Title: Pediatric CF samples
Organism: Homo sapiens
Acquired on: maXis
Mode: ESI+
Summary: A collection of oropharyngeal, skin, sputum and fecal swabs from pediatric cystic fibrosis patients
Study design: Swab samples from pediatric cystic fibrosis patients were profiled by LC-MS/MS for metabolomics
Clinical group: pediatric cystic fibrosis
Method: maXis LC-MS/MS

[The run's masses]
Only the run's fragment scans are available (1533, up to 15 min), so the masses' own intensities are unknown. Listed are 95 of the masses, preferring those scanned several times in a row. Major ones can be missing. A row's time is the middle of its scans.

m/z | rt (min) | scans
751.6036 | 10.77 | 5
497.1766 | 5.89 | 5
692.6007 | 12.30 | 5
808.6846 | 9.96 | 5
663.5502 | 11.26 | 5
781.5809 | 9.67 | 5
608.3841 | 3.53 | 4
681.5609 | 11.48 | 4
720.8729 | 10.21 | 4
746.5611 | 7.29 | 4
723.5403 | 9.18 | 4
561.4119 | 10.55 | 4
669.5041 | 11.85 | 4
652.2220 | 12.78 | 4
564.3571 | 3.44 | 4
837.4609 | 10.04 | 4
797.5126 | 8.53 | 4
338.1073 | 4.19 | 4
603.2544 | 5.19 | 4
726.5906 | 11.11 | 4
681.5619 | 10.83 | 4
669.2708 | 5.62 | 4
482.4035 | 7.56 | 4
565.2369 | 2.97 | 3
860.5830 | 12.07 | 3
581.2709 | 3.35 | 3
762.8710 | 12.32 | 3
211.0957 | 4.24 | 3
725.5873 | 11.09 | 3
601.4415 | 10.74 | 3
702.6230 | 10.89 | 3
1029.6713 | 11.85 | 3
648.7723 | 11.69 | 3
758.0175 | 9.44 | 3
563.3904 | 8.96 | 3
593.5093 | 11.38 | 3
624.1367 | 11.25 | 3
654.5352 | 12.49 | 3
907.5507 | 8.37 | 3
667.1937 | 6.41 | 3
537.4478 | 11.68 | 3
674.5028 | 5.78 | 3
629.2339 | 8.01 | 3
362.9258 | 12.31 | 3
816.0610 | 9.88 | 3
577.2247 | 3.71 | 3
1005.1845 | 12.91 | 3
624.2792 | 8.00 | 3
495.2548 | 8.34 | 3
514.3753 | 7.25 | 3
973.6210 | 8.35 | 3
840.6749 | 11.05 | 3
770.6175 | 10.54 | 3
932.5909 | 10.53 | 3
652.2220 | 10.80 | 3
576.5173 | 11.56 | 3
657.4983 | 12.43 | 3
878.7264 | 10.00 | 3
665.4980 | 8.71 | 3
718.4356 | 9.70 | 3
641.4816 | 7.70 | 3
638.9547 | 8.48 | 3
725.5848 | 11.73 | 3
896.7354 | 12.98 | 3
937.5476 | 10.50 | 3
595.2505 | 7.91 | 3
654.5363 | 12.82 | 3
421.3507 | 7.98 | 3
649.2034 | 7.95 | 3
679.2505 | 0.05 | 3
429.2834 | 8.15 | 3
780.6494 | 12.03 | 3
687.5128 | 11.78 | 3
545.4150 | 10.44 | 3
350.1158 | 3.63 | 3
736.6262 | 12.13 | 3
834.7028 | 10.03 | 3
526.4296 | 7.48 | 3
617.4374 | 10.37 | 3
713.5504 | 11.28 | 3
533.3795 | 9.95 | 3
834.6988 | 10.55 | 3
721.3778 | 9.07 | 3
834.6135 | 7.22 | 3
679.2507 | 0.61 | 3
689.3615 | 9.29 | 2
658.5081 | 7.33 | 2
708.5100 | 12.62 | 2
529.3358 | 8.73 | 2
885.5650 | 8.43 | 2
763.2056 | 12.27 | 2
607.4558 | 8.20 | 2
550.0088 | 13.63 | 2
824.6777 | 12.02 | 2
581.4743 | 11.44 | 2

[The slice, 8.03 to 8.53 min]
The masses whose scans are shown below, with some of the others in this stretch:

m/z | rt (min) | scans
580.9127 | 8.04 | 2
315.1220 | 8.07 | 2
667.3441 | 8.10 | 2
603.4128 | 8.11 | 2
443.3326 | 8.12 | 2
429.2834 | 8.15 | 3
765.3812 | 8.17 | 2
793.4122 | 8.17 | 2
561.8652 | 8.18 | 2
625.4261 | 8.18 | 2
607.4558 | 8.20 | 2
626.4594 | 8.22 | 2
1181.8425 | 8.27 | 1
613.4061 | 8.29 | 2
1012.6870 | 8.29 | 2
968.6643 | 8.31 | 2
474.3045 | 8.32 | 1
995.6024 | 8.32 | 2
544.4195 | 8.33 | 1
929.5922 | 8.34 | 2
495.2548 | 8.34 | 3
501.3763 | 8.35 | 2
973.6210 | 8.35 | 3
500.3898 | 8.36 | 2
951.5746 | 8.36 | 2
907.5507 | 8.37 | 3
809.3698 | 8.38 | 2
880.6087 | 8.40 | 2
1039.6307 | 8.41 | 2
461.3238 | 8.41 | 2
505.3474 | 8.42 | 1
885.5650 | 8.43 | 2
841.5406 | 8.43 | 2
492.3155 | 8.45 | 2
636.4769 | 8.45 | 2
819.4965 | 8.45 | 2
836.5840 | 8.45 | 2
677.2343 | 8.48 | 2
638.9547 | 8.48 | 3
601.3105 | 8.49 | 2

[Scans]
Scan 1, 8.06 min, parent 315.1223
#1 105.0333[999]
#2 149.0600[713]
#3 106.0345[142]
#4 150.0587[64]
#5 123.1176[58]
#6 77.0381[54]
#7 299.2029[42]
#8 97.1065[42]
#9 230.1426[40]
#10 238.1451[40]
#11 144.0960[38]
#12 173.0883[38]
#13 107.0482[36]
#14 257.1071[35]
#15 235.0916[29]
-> Tentatively Diethylene glycol dibenzoate, O=C(OCCOCCOC(=O)c1ccccc1)c1ccccc1 (C18H18O5, [M+H]+). Estimated probability 0.68. Likely class: Benzene and substituted derivatives. This scan alone may not settle the call.
Ranked candidates for C18H18O5 [M+H]+: 0.68 Diethylene glycol dibenzoate, O=C(OCCOCCOC(=O)c1ccccc1)c1ccccc1; 0.32 other
Peak formulas, by exact mass: 149.0600 C9H9O2+; 105.0333 C7H5O+; 77.0381 C6H5+

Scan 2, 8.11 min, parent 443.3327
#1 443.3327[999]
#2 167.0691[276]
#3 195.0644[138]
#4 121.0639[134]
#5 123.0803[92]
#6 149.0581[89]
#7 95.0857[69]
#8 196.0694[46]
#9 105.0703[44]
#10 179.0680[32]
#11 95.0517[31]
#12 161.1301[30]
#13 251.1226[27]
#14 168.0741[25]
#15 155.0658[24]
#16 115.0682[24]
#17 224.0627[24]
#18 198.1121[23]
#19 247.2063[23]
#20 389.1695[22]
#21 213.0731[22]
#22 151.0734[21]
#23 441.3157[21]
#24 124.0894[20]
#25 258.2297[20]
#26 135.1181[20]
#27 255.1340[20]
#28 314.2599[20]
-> By mass alone: 123.0803 C8H11O+, 105.0703 C8H9+, 95.0857 C7H11+.

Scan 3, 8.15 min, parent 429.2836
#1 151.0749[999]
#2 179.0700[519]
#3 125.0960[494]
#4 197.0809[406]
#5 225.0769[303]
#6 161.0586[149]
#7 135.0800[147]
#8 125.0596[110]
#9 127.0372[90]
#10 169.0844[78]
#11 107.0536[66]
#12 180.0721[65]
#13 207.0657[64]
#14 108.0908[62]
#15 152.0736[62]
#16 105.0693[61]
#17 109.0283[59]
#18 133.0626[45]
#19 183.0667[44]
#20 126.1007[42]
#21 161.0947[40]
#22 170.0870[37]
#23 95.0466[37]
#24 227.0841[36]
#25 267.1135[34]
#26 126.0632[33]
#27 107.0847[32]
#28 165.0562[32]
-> Ion C23H41O7+, likely [M+H]+ of C23H40O7; structure open. Estimated probability 0.84.
Peak formulas, by exact mass: 197.0809 C10H13O4+; 179.0700 C10H11O3+; 161.0947 C11H13O+; 161.0586 C10H9O2+; 151.0749 C9H11O2+; 135.0800 C9H11O+; 125.0960 C8H13O+; 125.0596 C7H9O2+; 109.0283 C6H5O2+; 105.0693 C8H9+

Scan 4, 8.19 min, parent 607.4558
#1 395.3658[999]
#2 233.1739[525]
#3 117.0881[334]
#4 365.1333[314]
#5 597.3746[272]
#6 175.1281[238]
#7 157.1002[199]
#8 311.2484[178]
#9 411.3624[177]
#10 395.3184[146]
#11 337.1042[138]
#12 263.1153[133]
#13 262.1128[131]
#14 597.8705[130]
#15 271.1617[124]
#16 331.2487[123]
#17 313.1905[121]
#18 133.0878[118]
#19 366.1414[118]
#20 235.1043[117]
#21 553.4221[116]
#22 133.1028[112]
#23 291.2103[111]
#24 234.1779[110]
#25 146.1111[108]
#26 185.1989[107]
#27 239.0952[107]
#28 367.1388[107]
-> Composition C36H63O7+; not identified further. Some main peaks are unassigned, so the spectrum may be mixed.

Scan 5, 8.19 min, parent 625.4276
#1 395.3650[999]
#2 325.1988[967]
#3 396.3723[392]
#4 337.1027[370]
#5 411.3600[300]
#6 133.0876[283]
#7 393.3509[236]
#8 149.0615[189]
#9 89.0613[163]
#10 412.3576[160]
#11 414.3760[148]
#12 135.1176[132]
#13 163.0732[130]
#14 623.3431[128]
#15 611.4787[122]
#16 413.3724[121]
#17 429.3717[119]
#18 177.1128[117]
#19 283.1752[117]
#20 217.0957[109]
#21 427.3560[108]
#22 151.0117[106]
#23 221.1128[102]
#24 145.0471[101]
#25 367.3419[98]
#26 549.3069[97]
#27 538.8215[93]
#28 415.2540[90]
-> Ion formula probably C35H61O9+. This scan alone may not settle the call. Estimated probability 0.89.
Peak formulas, by exact mass: 429.3717 C29H49O2+; 427.3560 C29H47O2+; 411.3600 C29H47O+; 396.3723 C29H48+•; 395.3650 C29H47+; 325.1988 C18H29O5+; 283.1752 C12H27O7+

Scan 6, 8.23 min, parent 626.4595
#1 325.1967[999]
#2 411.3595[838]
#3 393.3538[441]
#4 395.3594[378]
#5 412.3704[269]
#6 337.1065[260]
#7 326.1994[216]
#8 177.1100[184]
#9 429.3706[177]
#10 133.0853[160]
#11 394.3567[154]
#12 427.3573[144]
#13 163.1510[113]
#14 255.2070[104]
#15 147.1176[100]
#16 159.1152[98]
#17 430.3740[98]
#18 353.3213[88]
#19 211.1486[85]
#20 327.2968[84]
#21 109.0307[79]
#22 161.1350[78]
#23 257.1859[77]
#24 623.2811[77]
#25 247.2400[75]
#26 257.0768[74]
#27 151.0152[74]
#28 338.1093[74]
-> Ion formula probably C35H64NO8+. This scan alone may not settle the call.

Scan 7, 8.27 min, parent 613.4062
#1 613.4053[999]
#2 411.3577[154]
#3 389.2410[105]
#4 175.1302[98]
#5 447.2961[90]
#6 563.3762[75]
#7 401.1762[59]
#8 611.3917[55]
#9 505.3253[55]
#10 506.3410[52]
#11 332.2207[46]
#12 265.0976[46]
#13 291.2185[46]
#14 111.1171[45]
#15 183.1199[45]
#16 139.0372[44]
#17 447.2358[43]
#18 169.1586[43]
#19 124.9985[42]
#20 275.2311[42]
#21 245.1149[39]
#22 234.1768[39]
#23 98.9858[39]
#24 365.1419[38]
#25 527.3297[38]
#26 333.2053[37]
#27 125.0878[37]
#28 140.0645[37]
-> Ion formula probably C35H58NaO7+. This scan alone may not settle the call.

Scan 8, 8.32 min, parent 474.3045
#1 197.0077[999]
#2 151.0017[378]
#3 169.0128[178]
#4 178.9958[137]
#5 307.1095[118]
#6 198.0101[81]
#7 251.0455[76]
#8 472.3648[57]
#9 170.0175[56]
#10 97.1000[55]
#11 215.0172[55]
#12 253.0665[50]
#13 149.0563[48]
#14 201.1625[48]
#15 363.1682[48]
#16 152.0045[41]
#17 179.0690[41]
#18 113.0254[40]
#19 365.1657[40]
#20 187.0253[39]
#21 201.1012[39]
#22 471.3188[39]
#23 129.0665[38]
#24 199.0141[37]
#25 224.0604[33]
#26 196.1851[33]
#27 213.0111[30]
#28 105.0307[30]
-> Ion formula probably C24H44NO8+. Estimated probability 0.57.
Ranked candidates for C24H40O8 [M+NH4]+: 0.16 CC(C)COC(=O)C1C(C(=O)OCC(C)C)C(C(=O)OCC(C)C)C1C(=O)OCC(C)C; 0.03 2,3-bis(2-octoxy-2-oxoethyl)but-2-enedioic acid, CCCCCCCCOC(=O)CC(C(=O)O)=C(CC(=O)OCCCCCCCC)C(=O)O; 0.03 CCCCOC(=O)C1C(C(=O)OCCCC)C(C(=O)OCCCC)C1C(=O)OCCCC (in silico); 0.78 other
Peak formulas, by exact mass: 215.0172 C8H7O7+; 201.1625 C15H21+; 197.0077 C8H5O6+; 179.0690 C10H11O3+; 169.0128 C7H5O5+; 97.1000 C7H13+

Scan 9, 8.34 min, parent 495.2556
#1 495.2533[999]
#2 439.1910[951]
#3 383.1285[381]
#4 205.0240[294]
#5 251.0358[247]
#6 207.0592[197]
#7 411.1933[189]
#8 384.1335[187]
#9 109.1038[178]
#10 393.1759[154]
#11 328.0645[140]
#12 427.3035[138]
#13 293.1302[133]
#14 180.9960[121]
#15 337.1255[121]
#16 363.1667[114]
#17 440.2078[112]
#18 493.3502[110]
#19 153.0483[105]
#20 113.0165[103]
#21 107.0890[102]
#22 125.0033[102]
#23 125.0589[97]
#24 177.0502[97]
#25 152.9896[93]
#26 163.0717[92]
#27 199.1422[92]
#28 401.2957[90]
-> Ion formula probably C24H40NaO9+. This ion alone may not settle the call.

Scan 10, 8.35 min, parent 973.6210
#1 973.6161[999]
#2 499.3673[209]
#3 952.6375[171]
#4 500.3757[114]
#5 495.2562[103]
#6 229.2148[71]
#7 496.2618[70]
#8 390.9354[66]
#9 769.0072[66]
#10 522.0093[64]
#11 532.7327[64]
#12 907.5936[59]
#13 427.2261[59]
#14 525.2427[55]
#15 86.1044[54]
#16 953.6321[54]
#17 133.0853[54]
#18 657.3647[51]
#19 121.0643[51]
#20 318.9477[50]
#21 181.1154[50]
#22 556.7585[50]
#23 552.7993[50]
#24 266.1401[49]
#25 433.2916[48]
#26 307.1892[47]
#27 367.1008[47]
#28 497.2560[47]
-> No confident match or formula.

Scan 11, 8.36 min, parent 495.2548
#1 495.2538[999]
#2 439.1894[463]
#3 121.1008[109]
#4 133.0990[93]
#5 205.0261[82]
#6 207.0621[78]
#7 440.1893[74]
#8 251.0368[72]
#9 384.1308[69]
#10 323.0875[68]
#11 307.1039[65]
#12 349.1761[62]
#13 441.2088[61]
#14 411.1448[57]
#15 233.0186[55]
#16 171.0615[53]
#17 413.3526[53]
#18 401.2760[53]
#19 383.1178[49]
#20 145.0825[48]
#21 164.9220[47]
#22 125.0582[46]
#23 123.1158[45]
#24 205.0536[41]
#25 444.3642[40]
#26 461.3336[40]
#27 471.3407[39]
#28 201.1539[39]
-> Ion formula probably C24H40NaO9+. This ion alone may not settle the call.

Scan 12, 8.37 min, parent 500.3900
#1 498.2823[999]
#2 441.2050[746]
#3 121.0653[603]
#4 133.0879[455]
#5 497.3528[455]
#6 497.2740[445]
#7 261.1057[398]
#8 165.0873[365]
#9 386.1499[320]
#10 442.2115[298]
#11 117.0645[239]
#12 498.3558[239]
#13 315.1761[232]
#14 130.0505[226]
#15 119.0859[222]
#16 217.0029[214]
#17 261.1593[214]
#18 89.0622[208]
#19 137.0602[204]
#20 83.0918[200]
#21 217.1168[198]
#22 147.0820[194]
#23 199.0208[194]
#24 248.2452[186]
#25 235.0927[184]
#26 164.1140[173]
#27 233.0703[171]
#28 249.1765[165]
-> By mass alone: 119.0859 C9H11+.

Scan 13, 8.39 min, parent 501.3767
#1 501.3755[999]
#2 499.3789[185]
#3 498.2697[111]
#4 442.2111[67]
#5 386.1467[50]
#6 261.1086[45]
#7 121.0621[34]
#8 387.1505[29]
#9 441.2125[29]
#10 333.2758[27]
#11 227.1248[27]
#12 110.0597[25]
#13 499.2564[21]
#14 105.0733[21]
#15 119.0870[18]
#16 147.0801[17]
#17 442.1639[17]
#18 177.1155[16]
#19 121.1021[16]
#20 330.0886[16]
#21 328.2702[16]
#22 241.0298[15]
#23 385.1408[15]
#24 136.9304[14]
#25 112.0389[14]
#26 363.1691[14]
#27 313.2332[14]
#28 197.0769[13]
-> By mass alone: 112.0389 C5H6NO2+, 110.0597 C6H8NO+.

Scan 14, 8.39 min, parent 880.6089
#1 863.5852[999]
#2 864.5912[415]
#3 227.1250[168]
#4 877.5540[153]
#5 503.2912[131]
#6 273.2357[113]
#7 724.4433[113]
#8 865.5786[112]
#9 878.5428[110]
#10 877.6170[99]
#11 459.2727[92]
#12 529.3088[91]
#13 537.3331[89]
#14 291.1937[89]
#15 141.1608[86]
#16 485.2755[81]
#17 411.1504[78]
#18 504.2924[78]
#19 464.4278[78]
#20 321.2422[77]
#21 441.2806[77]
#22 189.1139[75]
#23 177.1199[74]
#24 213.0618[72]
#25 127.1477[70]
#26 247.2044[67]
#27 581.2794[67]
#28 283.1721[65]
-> Mass differences fit NH3 to 863.5852. By mass alone: 127.1477 C9H19+.

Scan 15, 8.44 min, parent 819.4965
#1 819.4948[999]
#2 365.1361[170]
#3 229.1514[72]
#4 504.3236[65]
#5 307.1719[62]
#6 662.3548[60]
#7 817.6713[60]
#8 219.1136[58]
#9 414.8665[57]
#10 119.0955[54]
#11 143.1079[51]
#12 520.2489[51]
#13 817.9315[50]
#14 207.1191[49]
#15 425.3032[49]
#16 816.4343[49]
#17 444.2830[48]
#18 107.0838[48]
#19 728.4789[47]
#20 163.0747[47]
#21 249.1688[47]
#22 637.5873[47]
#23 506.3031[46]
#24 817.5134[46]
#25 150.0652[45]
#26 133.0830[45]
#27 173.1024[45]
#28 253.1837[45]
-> By mass alone: 173.1024 C6H13N4O2+.

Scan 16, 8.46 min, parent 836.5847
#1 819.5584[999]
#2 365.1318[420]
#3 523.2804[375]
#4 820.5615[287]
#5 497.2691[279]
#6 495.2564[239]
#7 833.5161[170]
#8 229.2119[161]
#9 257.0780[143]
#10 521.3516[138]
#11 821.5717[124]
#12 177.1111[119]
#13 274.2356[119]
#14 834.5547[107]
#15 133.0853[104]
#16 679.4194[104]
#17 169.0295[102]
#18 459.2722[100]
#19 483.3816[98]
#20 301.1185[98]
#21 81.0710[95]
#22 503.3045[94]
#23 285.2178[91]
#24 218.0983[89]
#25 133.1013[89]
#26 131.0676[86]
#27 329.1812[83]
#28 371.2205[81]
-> Mass differences fit NH3 to 819.5584. By mass alone: 133.1013 C10H13+.

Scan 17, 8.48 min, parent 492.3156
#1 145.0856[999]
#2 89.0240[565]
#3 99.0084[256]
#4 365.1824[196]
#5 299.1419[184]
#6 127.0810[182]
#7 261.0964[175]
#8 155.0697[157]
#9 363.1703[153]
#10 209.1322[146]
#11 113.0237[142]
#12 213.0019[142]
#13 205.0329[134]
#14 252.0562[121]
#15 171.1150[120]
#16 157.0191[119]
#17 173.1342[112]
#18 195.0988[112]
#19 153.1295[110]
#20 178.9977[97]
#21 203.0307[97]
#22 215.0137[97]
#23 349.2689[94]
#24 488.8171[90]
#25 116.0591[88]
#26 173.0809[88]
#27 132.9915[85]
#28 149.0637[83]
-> Ion C24H46NO9+, likely [M+NH4]+ of C24H42O9; structure open. This scan alone may not settle the call. Estimated probability 0.87.
Peak formulas, by exact mass: 261.0964 C11H17O7+; 213.0019 C8H5O7+; 209.1322 C16H17+; 205.0329 C7H9O7+; 173.0809 C8H13O4+; 155.0697 C8H11O3+; 145.0856 C7H13O3+; 113.0237 C5H5O3+; 89.0240 C3H5O3+

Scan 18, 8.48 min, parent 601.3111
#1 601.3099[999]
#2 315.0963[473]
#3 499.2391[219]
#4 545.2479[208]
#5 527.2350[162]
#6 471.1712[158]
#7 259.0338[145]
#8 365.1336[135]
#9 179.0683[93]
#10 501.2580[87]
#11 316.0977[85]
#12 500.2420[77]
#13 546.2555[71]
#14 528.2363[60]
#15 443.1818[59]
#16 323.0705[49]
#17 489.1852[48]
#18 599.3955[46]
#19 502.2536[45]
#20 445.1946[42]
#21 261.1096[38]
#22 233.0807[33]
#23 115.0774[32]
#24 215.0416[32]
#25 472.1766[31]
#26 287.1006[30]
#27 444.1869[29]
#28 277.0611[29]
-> Ion C28H51NaO10P+, likely [M+Na]+ of C28H51O10P; structure open. Estimated probability 0.82.
Peak formulas, by exact mass: 601.3099 precursor; 545.2479 C24H43NaO10P+; 527.2350 C24H41NaO9P+; 499.2391 C23H41NaO8P+; 489.1852 C20H35NaO10P+; 445.1946 C19H35NaO8P+; 315.0963 C12H21NaO6P+; 287.1006 C11H21NaO5P+; 259.0338 C8H13NaO6P+; 233.0807 C13H13O4+

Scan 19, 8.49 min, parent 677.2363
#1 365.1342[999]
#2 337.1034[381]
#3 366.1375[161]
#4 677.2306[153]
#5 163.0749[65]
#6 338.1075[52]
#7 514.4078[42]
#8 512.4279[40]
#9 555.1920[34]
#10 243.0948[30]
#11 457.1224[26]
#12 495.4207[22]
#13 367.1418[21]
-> Ranked ion formulas (unconfirmed): C28H41N2O17+, score 0.28.

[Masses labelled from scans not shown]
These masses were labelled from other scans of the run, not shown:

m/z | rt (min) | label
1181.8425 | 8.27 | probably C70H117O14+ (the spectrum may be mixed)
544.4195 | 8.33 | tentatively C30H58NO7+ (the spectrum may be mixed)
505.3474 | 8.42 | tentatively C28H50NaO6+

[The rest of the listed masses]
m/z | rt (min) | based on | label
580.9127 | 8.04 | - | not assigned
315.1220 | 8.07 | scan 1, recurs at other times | tentatively Diethylene glycol dibenzoate, C18H18O5 [M+H]+, usually a lab contaminant (perhaps background, or a peak's tail)
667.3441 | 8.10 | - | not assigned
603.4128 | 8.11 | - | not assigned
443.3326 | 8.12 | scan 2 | not assigned
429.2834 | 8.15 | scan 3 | probably C23H40O7 [M+H]+
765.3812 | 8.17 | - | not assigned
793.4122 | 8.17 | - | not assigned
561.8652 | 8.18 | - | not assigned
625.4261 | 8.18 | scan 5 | tentatively C35H61O9+
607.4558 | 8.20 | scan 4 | probably C36H63O7+ (the spectrum may be mixed)
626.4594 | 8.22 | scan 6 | tentatively C35H64NO8+
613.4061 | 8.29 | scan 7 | tentatively C35H58NaO7+
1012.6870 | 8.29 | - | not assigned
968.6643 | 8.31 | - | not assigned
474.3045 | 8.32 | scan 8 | tentatively C24H44NO8+
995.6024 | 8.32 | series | probably a PEG-type polymer or detergent, one of a series with steps of C2H4O
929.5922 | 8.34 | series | probably a PEG-type polymer or detergent, one of a series with steps of C2H4O
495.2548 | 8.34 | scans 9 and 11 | tentatively C24H40NaO9+
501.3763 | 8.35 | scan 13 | not assigned
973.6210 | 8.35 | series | probably a PEG-type polymer or detergent, one of a series with steps of C2H4O
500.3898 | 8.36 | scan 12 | not assigned
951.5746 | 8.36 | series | probably a PEG-type polymer or detergent, one of a series with steps of C2H4O
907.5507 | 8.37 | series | probably a PEG-type polymer or detergent, one of a series with steps of C2H4O
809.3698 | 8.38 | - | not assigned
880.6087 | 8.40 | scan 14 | not assigned
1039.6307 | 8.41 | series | probably a PEG-type polymer or detergent, one of a series with steps of C2H4O
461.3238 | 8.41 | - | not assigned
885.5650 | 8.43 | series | probably a PEG-type polymer or detergent, one of a series with steps of C2H4O
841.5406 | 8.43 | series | probably a PEG-type polymer or detergent, one of a series with steps of C2H4O
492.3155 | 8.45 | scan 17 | probably C24H42O9 [M+NH4]+
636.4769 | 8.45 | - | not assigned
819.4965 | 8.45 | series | probably a PEG-type polymer or detergent, one of a series with steps of C2H4O
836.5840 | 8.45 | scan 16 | not assigned
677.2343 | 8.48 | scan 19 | not assigned
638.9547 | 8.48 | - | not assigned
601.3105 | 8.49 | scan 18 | probably C28H51O10P [M+Na]+